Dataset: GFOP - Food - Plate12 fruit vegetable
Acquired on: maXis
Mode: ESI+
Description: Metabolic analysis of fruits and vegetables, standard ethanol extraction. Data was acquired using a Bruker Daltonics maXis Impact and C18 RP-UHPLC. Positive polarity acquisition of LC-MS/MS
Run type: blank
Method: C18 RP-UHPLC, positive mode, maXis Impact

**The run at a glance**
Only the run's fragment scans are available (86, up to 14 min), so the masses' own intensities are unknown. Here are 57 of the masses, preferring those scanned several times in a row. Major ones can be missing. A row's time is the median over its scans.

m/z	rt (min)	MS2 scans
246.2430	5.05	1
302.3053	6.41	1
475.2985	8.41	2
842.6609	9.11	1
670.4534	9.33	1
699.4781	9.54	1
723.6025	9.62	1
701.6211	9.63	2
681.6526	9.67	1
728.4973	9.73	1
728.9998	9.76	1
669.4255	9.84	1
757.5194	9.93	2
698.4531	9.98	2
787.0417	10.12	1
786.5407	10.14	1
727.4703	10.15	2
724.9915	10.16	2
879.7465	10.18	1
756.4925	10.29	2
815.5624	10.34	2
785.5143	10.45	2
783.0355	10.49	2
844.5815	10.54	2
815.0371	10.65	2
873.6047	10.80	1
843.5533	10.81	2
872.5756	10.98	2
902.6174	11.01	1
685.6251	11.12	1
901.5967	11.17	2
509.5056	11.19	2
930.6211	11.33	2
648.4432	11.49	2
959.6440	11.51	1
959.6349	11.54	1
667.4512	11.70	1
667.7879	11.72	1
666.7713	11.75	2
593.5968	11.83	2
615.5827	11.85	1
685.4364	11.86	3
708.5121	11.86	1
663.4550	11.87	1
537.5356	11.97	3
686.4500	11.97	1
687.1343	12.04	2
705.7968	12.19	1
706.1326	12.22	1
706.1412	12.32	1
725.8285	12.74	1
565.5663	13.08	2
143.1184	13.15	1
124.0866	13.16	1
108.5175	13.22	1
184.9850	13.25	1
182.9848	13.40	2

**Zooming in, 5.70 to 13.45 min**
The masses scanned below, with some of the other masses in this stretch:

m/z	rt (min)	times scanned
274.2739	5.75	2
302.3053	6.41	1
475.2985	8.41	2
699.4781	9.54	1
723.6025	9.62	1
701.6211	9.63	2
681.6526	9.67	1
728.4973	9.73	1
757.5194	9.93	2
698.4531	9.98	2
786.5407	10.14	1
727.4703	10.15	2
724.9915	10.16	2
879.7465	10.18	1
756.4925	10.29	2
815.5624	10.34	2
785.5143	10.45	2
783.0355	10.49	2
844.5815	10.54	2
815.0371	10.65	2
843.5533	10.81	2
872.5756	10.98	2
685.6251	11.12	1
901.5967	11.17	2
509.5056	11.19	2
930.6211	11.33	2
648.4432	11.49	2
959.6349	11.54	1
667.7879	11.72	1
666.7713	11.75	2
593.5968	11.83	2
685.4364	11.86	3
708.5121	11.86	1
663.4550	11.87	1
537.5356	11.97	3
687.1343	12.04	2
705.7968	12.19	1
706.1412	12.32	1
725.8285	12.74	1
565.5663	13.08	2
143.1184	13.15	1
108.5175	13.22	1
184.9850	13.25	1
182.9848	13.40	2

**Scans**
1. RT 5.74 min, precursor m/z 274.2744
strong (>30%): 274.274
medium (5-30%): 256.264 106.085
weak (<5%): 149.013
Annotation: The ion is C16H36NO2+. (p = 1.00).
Assigned peaks: 274.274 C16H36NO2+ (precursor); 256.264 C16H34NO+; 106.085 C4H12NO2+

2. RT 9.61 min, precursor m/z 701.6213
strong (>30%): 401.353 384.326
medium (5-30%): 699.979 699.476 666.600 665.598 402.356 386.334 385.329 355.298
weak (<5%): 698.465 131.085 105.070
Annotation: Tentative composition C44H81N2O4+. (p = 0.67). Class: Fatty Acyls.
Chance of each structure for C44H80N2O4 [M+H]+: CCCCCCC(O)CCCCCCCCCCC(=O)NCc1cccc(CNC(=O)CCCCCCCCCCC(O)CCCCCC)c1, p=0.28; CCCCCCC(O)CCCCCCCCCCC(=O)NCc1ccc(CNC(=O)CCCCCCCCCCC(O)CCCCCC)cc1, p=0.17; CCCCCCCC(O)CCCCCCCCCC(=O)NCc1cccc(CNC(=O)CCCCCCCCCC(O)CCCCCCC)c1, p=0.03; other, p=0.52
Assigned peaks: 665.598 C44H77N2O2+; 401.353 C26H45N2O+; 384.326 C26H42NO+; 355.298 C25H39O+; 131.085 C10H11+; 105.070 C8H9+

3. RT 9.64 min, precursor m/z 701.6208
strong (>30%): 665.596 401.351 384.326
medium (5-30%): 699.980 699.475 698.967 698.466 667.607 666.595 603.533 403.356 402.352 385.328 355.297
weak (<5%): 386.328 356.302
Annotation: Tentative composition C44H81N2O4+. (p = 0.67). Class: Fatty Acyls.
Chance of each structure for C44H80N2O4 [M+H]+: CCCCCCC(O)CCCCCCCCCCC(=O)NCc1cccc(CNC(=O)CCCCCCCCCCC(O)CCCCCC)c1, p=0.28; CCCCCCC(O)CCCCCCCCCCC(=O)NCc1ccc(CNC(=O)CCCCCCCCCCC(O)CCCCCC)cc1, p=0.17; CCCCCCCC(O)CCCCCCCCCC(=O)NCc1cccc(CNC(=O)CCCCCCCCCC(O)CCCCCCC)c1, p=0.03; other, p=0.52
Assigned peaks: 665.596 C44H77N2O2+; 603.533 C39H71O4+; 384.326 C26H42NO+; 355.297 C20H39N2O3+

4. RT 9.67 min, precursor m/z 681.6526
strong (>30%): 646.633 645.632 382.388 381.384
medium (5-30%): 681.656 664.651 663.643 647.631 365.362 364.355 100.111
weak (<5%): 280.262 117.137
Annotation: Tentatively CCCCCCC(O)CCCCCCCCCCC(=O)NCCCCCCNC(=O)CCCCCCCCCCC(O)CCCCCC or a related isomer (C42H84N2O4, [M+H]+). (p = 0.51). Class: Fatty Acyls.
Assigned peaks: 681.656 C42H85N2O4+ (precursor); 663.643 C42H83N2O3+; 645.632 C42H81N2O2+; 381.384 C24H49N2O+; 364.355 C24H46NO+; 280.262 C18H34NO+; 100.111 C6H14N+

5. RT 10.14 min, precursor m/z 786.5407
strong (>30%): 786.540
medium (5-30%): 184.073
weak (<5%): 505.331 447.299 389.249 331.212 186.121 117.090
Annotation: Tentative composition C44H78NNaO7P+. This ion alone may not settle the call. (p = 0.64).
Assigned peaks: 786.540 C44H78NNaO7P+ (precursor); 447.299 C25H45NaO3P+; 117.090 C6H13O2+

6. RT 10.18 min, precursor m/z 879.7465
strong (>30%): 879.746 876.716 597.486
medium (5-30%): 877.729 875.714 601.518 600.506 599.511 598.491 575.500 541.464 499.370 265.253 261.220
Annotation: Tentative composition C57H99O6+.

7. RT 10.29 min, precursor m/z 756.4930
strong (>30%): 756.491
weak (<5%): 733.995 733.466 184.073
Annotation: Tentative composition C44H71NO7P+. This scan alone may not settle the call.

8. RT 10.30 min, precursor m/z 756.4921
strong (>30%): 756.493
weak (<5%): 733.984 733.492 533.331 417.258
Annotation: Tentative composition C44H71NO7P+. This scan alone may not settle the call.

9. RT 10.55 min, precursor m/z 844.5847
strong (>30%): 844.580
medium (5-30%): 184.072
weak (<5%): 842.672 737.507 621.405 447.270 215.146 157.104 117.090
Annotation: Tentative composition C49H83NO8P+. (p = 0.63).
Assigned peaks: 844.580 C49H83NO8P+ (precursor); 447.270 C33H35O+; 117.090 C6H13O2+

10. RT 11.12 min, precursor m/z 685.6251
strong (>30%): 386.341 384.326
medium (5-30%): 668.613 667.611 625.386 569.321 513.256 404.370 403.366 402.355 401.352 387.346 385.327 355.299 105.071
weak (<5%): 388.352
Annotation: Tentative composition C44H81N2O3+. (p = 0.59).
Chance of each structure for C44H80N2O3 [M+H]+: CCCCCCCCCCCCCCCCCC(=O)NCc1cccc(CNC(=O)CCCCCCCCCCC(O)CCCCCC)c1, p=0.26; other, p=0.74
Assigned peaks: 667.611 C44H79N2O2+; 403.366 C26H47N2O+; 401.352 C26H45N2O+; 386.341 C26H44NO+; 384.326 C26H42NO+; 355.299 C25H39O+; 105.071 C8H9+

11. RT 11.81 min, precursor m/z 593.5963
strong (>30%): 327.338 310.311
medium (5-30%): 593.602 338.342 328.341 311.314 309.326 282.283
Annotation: Likely CCCCCCCCCCCCCCCCCC(=O)NCCNC(=O)CCCCCCCCCCCCCCCCC or a close isomer (C38H76N2O2, [M+H]+). (p = 0.75). Class: Fatty Acyls.
Assigned peaks: 593.602 C38H77N2O2+ (precursor); 338.342 C22H44NO+; 327.338 C20H43N2O+; 310.311 C20H40NO+; 309.326 C20H41N2+

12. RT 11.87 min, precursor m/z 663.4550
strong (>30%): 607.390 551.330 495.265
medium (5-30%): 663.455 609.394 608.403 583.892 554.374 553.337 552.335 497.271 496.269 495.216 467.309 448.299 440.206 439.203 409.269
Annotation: Tris(2,4-di-tert-butylphenyl)phosphate, C42H63O4P, [M+H]+, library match (level 2). SMILES CC(C)(C)c1ccc(OP(=O)(Oc2ccc(C(C)(C)C)cc2C(C)(C)C)Oc2ccc(C(C)(C)C)cc2C(C)(C)C)c(C(C)(C)C)c1. Compound class: Organic acids and derivatives > Organic phosphoric acids and derivatives.
Assigned peaks: 663.455 C42H64O4P+ (precursor); 607.390 C38H56O4P+; 551.330 C34H48O4P+; 495.265 C30H40O4P+; 439.203 C26H32O4P+

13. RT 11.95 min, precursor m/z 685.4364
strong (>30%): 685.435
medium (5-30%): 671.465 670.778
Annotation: Appears at about the same time as scan 12, and the two masses fit one molecule, C42H63O4P, as [M+H]+ there and [M+Na]+ here. That would make the ion C42H63NaO4P+.

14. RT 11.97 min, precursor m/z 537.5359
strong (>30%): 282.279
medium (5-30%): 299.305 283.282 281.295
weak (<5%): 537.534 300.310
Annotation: Tentatively N-[2-(hexadecanoylamino)ethyl]hexadecanamide, CCCCCCCCCCCCCCCC(=O)NCCNC(=O)CCCCCCCCCCCCCCC or a related isomer (C34H68N2O2, [M+H]+). (p = 0.68). Class: Fatty Acyls.
Assigned peaks: 537.534 C34H69N2O2+ (precursor); 299.305 C18H39N2O+; 282.279 C18H36NO+; 281.295 C18H37N2+

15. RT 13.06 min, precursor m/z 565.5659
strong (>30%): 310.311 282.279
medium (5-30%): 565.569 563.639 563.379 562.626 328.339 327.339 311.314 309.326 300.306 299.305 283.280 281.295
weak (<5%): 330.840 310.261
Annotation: Tentatively N-[2-(hexadecanoylamino)ethyl]octadecanamide, CCCCCCCCCCCCCCCCCC(=O)NCCNC(=O)CCCCCCCCCCCCCCC or a related isomer (C36H72N2O2, [M+H]+). (p = 0.57). Class: Fatty Acyls.
Assigned peaks: 565.569 C36H73N2O2+ (precursor); 327.339 C20H43N2O+; 310.311 C20H40NO+; 309.326 C20H41N2+; 299.305 C18H39N2O+; 282.279 C18H36NO+; 281.295 C18H37N2+

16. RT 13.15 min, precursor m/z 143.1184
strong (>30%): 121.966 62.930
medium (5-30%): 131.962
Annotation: Tentative composition C7H15N2O+. Much of the strong signal is not assigned to this ion.

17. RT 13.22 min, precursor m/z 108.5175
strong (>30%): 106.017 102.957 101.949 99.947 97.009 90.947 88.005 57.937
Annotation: Likely inorganic or metal-containing ion. This scan alone may not settle the call. (p = 0.77)

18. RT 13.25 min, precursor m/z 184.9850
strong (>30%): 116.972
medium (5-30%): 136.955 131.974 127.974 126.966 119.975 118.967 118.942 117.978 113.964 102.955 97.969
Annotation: Likely inorganic or metal-containing ion. (p = 0.80)

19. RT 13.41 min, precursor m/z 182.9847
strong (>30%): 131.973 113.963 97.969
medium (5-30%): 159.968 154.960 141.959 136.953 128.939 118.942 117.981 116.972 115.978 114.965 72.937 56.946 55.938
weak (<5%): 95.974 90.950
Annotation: Likely inorganic or metal-containing ion. (p = 0.80)

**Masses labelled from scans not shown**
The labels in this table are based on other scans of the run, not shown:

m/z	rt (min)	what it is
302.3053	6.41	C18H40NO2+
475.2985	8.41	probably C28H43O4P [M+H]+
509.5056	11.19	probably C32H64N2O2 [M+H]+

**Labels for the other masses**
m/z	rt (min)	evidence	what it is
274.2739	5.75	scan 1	C16H36NO2+
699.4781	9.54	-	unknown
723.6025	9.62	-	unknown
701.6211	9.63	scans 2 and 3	tentatively C44H81N2O4+
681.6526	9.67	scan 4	tentatively CCCCCCC(O)CCCCCCCCCCC(=O)NCCCCCCNC(=O)CCCCCCCCCCC(O)CCCCCC or an isomer, C42H84N2O4 [M+H]+, usually a lab contaminant
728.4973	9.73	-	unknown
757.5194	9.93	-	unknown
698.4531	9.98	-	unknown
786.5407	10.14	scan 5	tentatively C44H78NNaO7P+
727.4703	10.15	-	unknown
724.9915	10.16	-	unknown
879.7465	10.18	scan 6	tentatively C57H99O6+
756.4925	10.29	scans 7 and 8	tentatively C44H71NO7P+
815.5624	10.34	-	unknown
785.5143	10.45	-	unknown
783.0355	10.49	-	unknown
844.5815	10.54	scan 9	tentatively C49H83NO8P+
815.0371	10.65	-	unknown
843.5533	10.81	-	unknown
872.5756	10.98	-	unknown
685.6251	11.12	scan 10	tentatively C44H81N2O3+
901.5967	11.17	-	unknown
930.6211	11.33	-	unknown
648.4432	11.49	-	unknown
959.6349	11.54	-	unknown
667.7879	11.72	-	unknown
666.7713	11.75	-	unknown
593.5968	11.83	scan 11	likely CCCCCCCCCCCCCCCCCC(=O)NCCNC(=O)CCCCCCCCCCCCCCCCC or an isomer, C38H76N2O2 [M+H]+, usually a lab contaminant
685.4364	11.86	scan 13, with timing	probably [M+Na]+ of the molecule that gives 663.4550 (putatively Tris(2,4-di-tert-butylphenyl)phosphate), usually a lab contaminant
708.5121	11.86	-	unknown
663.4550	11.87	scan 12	putatively Tris(2,4-di-tert-butylphenyl)phosphate, C42H63O4P [M+H]+, usually a lab contaminant
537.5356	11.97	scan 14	tentatively N-[2-(hexadecanoylamino)ethyl]hexadecanamide or an isomer, C34H68N2O2 [M+H]+, usually a lab contaminant
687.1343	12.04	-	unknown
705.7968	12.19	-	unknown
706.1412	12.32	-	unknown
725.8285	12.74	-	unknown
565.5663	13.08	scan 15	tentatively N-[2-(hexadecanoylamino)ethyl]octadecanamide or an isomer, C36H72N2O2 [M+H]+, usually a lab contaminant
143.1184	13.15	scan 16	tentatively C7H15N2O+ (the spectrum may be mixed)
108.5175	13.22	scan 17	probably an inorganic or metal-containing ion
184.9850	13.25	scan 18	probably an inorganic or metal-containing ion
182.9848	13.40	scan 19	probably an inorganic or metal-containing ion

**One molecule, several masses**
- At 11.87 min, 2 masses probably come from one molecule, putatively Tris(2,4-di-tert-butylphenyl)phosphate (C42H63O4P), usually a lab contaminant: 663.4550 [M+H]+ and 685.4364 [M+Na]+.